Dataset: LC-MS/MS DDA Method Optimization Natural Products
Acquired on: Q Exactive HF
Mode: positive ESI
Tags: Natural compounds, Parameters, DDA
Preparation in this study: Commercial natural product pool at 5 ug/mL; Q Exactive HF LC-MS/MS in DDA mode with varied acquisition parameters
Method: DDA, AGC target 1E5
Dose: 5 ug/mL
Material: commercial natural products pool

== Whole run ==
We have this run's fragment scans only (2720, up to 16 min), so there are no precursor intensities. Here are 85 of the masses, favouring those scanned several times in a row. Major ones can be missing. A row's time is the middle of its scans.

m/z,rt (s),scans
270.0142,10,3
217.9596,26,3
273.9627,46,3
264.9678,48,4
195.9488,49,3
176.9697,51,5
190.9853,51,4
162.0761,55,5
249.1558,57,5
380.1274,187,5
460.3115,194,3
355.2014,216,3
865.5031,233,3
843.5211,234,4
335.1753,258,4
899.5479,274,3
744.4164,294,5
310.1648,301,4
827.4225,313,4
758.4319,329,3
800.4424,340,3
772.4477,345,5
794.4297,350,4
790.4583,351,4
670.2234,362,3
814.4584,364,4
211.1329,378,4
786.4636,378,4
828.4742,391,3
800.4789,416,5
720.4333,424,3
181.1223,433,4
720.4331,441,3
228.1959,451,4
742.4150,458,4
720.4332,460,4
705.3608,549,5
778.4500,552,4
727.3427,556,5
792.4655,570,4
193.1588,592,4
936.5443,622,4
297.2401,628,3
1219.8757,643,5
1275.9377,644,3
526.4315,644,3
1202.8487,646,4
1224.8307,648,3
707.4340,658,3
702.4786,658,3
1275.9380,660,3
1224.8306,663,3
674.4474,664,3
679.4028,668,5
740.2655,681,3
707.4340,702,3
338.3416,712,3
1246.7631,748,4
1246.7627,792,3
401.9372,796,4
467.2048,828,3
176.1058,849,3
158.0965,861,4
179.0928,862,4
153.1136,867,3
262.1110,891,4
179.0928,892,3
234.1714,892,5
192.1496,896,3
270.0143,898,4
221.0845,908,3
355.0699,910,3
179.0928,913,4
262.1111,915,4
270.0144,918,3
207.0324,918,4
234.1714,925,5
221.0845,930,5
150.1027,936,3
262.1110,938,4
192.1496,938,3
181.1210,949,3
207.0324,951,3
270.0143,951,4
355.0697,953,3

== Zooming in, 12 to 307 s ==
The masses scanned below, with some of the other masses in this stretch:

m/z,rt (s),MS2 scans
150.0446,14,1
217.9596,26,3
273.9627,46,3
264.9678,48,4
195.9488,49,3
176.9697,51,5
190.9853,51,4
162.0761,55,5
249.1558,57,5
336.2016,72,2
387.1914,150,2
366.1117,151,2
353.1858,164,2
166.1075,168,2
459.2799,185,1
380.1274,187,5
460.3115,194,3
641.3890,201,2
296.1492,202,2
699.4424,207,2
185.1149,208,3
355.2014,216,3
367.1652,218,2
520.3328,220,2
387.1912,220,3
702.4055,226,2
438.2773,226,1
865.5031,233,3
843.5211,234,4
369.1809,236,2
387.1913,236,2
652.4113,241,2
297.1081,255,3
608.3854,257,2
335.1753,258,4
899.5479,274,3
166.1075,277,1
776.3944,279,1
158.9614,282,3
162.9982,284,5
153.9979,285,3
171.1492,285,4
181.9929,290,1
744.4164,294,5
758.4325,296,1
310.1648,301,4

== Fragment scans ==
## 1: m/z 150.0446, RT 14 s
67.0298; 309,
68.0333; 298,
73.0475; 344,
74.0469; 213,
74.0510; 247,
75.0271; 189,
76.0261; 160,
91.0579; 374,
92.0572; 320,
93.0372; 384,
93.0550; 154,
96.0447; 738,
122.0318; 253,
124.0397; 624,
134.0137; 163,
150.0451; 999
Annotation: Small ions: 96.0447 C5H6NO+.

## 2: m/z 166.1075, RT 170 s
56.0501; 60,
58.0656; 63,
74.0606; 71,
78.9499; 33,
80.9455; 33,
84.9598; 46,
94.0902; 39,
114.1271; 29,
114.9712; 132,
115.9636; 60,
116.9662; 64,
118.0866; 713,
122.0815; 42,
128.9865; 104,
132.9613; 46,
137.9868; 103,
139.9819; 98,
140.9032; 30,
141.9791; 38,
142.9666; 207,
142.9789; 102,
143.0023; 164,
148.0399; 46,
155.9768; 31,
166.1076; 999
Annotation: Ion formula C6H16NO4+; adduct and structure open.

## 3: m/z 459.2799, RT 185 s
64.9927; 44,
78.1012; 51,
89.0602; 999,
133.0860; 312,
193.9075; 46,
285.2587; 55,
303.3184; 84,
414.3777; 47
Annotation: [M+H]+ of C20H42O11, probably decaethylene glycol, OCCOCCOCCOCCOCCOCCOCCOCCOCCOCCO. Estimated probability 0.76.
Fragment ions: 89.0602 C4H9O2+ from *CCOCCO; 133.0860 C6H13O3+ from *CCOCCOCCO
Chance of each structure for C20H42O11 [M+H]+: decaethylene glycol, OCCOCCOCCOCCOCCOCCOCCOCCOCCOCCO 0.76; something else 0.24

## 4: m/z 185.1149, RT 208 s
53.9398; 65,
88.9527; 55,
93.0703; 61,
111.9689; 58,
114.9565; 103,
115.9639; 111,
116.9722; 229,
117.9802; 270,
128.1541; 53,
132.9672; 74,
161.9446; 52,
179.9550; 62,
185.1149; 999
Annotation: Likely inorganic or metal-containing ion. Estimated probability 0.80.

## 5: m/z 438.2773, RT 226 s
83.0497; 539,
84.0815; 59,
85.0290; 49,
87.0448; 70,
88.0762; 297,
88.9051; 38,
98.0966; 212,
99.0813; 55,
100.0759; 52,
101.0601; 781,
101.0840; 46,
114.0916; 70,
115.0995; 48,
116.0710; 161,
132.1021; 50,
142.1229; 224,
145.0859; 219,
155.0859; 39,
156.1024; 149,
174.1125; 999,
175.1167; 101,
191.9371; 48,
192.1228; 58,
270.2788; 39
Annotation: Small ions: 174.1125 C8H16NO3+, 156.1024 C8H14NO2+, 145.0859 C7H13O3+, 142.1229 C8H16NO+, 116.0710 C5H10NO2+, 114.0916 C6H12NO+, 101.0601 C5H9O2+, 100.0759 C5H10NO+, 98.0966 C6H12N+, 88.0762 C4H10NO+, 83.0497 C5H7O+. Tentative formulas, best first: C24H41NO4P+, score 0.47.

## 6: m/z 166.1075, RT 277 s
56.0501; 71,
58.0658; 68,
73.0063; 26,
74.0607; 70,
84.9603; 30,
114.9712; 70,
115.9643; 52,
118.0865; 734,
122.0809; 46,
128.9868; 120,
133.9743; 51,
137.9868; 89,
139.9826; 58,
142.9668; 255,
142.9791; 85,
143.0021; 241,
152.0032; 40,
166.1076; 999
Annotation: Ion formula C6H16NO4+; adduct and structure open.

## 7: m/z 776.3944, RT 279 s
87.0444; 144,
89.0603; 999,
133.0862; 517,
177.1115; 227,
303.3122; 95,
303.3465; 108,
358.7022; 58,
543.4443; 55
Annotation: Tentative composition C30H66NO19S+. Estimated probability 0.58.
Fragment ions: 87.0444 C4H7O2+; 89.0603 C4H9O2+; 133.0862 C6H13O3+; 177.1115 C8H17O4+
Chance of each structure for C30H62O19S [M+NH4]+: O=S(=O)(O)OCCOCCOCCOCCOCCOCCOCCOCCOCCOCCOCCOCCOCCOCCOCCO 0.52; something else 0.48

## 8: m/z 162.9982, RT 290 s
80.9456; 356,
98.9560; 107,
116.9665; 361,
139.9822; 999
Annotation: Likely inorganic or metal-containing ion. Estimated probability 0.80.

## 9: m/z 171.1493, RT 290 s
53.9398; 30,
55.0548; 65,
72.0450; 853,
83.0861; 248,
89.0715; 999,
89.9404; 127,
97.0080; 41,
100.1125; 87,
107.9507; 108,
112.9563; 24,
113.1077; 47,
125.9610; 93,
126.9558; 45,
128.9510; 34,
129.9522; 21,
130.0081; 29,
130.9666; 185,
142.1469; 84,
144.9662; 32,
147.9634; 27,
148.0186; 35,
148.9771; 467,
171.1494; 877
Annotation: C9H19N2O+; most likely C9H18N2O as [M+H]+. No structure assigned. Estimated probability 0.87.
Fragment ions: 55.0548 C4H7+; 72.0450 C3H6NO+ (C6H13N lost); 83.0861 C6H11+ (C3H8N2O lost); 89.0715 C3H9N2O+ (C6H10 lost); 100.1125 C6H14N+ (C3H5NO lost); 113.1077 C6H13N2+ (C3H6O lost); 171.1494 precursor
Chance of each structure for C9H18N2O [M+H]+: 3-Cyclohexyl-1,1-dimethylurea, CN(C)C(=O)NC1CCCCC1 0.49; something else 0.51

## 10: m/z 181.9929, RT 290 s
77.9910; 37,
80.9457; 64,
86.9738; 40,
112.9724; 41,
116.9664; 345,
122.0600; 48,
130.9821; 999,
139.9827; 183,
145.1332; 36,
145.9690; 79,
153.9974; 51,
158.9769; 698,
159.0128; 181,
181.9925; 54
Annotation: Likely inorganic or metal-containing ion. Estimated probability 0.80.

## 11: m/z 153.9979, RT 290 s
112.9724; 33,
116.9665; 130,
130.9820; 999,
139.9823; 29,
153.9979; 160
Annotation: Likely inorganic or metal-containing ion. Estimated probability 0.80.

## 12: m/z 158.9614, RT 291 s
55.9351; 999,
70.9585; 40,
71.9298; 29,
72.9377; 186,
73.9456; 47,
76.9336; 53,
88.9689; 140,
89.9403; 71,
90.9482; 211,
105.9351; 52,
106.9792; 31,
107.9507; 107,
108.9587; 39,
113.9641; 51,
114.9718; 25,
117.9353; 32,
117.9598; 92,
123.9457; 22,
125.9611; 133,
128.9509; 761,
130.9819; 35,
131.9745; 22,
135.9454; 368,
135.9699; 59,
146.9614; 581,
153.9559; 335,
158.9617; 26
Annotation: Likely salt cluster ion. Estimated probability 0.80.

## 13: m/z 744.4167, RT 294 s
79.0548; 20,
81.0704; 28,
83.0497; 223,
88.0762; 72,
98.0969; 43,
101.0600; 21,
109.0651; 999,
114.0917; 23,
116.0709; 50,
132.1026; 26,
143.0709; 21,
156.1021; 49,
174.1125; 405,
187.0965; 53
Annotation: [M+H]+ of C37H61NO14; best candidate, uncertain: Leucomycin A9, COC1C(O)CC(=O)OC(C)CC=CC=CC(O)C(C)CC(CC=O)C1OC1OC(C)C(OC2CC(C)(O)C(OC(C)=O)C(C)O2)C(N(C)C)C1O. Estimated probability 0.69.
Fragment ions: 83.0497 C5H7O+; 88.0762 C4H10NO+; 98.0969 C6H12N+; 109.0651 C7H9O+; 116.0709 C5H10NO2+; 156.1021 C8H14NO2+; 174.1125 C8H16NO3+; 187.0965 C9H15O4+
Chance of each structure for C37H61NO14 [M+H]+: Leucomycin A9, COC1C(O)CC(=O)OC(C)CC=CC=CC(O)C(C)CC(CC=O)C1OC1OC(C)C(OC2CC(C)(O)C(OC(C)=O)C(C)O2)C(N(C)C)C1O 0.69; COC1C(OC(C)=O)CC(=O)OC(C)CC=CC=CC(O)C(C)CC(CC=O)C1OC1OC(C)C(OC2CC(C)(O)C(O)C(C)O2)C(N(C)C)C1O 0.04; something else 0.27

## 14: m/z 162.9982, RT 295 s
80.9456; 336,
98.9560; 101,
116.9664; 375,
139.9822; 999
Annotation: Likely inorganic or metal-containing ion. Estimated probability 0.80.

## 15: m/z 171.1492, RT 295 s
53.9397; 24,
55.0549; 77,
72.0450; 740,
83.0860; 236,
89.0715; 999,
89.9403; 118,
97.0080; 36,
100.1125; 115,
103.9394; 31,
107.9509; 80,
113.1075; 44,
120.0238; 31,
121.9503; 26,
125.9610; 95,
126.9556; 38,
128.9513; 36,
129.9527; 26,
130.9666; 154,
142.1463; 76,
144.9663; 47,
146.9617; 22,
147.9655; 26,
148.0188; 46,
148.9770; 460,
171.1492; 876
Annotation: C9H19N2O+; most likely C9H18N2O as [M+H]+. No structure assigned. Estimated probability 0.87.
Fragment ions: 55.0549 C4H7+; 72.0450 C3H6NO+ (C6H13N lost); 83.0860 C6H11+ (C3H8N2O lost); 89.0715 C3H9N2O+ (C6H10 lost); 100.1125 C6H14N+ (C3H5NO lost); 113.1075 C6H13N2+ (C3H6O lost); 171.1492 precursor
Chance of each structure for C9H18N2O [M+H]+: 3-Cyclohexyl-1,1-dimethylurea, CN(C)C(=O)NC1CCCCC1 0.49; something else 0.51

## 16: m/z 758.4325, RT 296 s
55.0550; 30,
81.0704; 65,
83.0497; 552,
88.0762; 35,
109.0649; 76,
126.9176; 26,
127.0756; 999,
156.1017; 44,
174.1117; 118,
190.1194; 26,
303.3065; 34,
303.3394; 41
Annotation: C38H64NO14+; most likely C38H63NO14 as [M+H]+. No structure assigned. Estimated probability 0.97.
Fragment ions: 81.0704 C6H9+; 83.0497 C5H7O+; 109.0649 C7H9O+; 127.0756 C7H11O2+; 156.1017 C8H14NO2+; 174.1117 C8H16NO3+
Chance of each structure for C38H63NO14 [M+H]+: Leucomycin A7, CCC(=O)OC1C(C)OC(OC2C(C)OC(OC3C(CC=O)CC(C)C(O)C=CC=CCC(C)OC(=O)CC(O)C3OC)C(O)C2N(C)C)CC1(C)O 0.16; CCC(=O)OC1C=CC=CCC(C)OC(=O)CC(O)C(OC)C(OC2OC(C)C(OC3CC(C)(O)C(O)C(C)O3)C(N(C)C)C2O)C(CC=O)CC1C 0.03; something else 0.81

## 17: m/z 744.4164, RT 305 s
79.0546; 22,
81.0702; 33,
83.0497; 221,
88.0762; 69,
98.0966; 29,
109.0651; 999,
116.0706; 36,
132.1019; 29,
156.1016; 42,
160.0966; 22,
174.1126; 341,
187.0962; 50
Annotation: [M+H]+ of C37H61NO14; best candidate, uncertain: Leucomycin A9, COC1C(O)CC(=O)OC(C)CC=CC=CC(O)C(C)CC(CC=O)C1OC1OC(C)C(OC2CC(C)(O)C(OC(C)=O)C(C)O2)C(N(C)C)C1O. Estimated probability 0.69.
Fragment ions: 83.0497 C5H7O+; 88.0762 C4H10NO+; 109.0651 C7H9O+; 156.1016 C8H14NO2+; 174.1126 C8H16NO3+; 187.0962 C9H15O4+
Chance of each structure for C37H61NO14 [M+H]+: Leucomycin A9, COC1C(O)CC(=O)OC(C)CC=CC=CC(O)C(C)CC(CC=O)C1OC1OC(C)C(OC2CC(C)(O)C(OC(C)=O)C(C)O2)C(N(C)C)C1O 0.69; COC1C(OC(C)=O)CC(=O)OC(C)CC=CC=CC(O)C(C)CC(CC=O)C1OC1OC(C)C(OC2CC(C)(O)C(O)C(C)O2)C(N(C)C)C1O 0.04; something else 0.27

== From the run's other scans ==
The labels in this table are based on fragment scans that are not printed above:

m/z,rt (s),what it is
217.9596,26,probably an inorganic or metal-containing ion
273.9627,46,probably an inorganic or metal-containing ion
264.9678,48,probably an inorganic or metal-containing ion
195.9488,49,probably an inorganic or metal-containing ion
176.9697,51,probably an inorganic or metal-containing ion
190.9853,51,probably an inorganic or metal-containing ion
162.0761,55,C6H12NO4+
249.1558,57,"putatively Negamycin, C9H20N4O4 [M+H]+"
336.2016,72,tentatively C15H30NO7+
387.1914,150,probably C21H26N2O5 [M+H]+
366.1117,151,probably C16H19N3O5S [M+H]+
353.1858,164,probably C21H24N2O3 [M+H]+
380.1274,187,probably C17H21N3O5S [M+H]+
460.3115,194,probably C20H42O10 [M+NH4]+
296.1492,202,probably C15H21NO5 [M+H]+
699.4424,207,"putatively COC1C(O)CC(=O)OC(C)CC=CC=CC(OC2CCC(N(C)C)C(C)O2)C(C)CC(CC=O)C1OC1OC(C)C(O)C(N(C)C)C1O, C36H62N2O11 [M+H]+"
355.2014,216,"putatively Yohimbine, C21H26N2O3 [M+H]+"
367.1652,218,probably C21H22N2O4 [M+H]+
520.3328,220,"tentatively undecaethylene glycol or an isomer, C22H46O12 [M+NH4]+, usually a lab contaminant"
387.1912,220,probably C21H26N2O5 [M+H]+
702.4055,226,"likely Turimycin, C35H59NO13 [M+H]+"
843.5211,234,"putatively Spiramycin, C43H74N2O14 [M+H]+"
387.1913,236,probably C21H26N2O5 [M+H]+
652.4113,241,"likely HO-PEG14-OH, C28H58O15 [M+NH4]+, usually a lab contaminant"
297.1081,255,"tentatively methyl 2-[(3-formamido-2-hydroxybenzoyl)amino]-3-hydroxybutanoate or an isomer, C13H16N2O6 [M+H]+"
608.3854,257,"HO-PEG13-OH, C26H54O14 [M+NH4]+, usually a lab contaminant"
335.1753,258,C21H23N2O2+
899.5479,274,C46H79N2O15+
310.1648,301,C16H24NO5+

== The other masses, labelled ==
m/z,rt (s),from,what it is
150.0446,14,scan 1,unassigned
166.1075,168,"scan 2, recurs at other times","probably C6H16NO4+ (perhaps background, or a peak's tail)"
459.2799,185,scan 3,"likely decaethylene glycol, C20H42O11 [M+H]+, usually a lab contaminant"
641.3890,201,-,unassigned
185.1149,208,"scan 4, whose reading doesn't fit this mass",unassigned
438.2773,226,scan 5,unassigned
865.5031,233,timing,probably [M+Na]+ of the molecule that gives 843.5211 (putatively Spiramycin)
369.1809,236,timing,probably [M+H-H2O]+ of the molecule that gives 387.1913 (C21H26N2O5)
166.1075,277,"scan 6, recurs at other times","probably C6H16NO4+ (perhaps background, or a peak's tail)"
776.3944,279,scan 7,tentatively C30H66NO19S+
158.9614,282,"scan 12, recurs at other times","probably a salt cluster ion (perhaps background, or a peak's tail)"
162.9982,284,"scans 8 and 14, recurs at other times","probably an inorganic or metal-containing ion (perhaps background, or a peak's tail)"
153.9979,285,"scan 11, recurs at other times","probably an inorganic or metal-containing ion (perhaps background, or a peak's tail)"
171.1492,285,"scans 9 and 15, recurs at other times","probably C9H18N2O [M+H]+ (perhaps background, or a peak's tail)"
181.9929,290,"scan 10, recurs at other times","probably an inorganic or metal-containing ion (perhaps background, or a peak's tail)"
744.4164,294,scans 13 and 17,"tentatively Leucomycin A9, C37H61NO14 [M+H]+"
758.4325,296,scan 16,probably C38H63NO14 [M+H]+

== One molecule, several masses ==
- At 234 s, 2 masses probably come from one molecule, putatively Spiramycin (C43H74N2O14): 843.5211 [M+H]+ and 865.5031 [M+Na]+.
- At 236 s, 2 masses probably come from one molecule, C21H26N2O5: 387.1913 [M+H]+ and 369.1809 [M+H-H2O]+.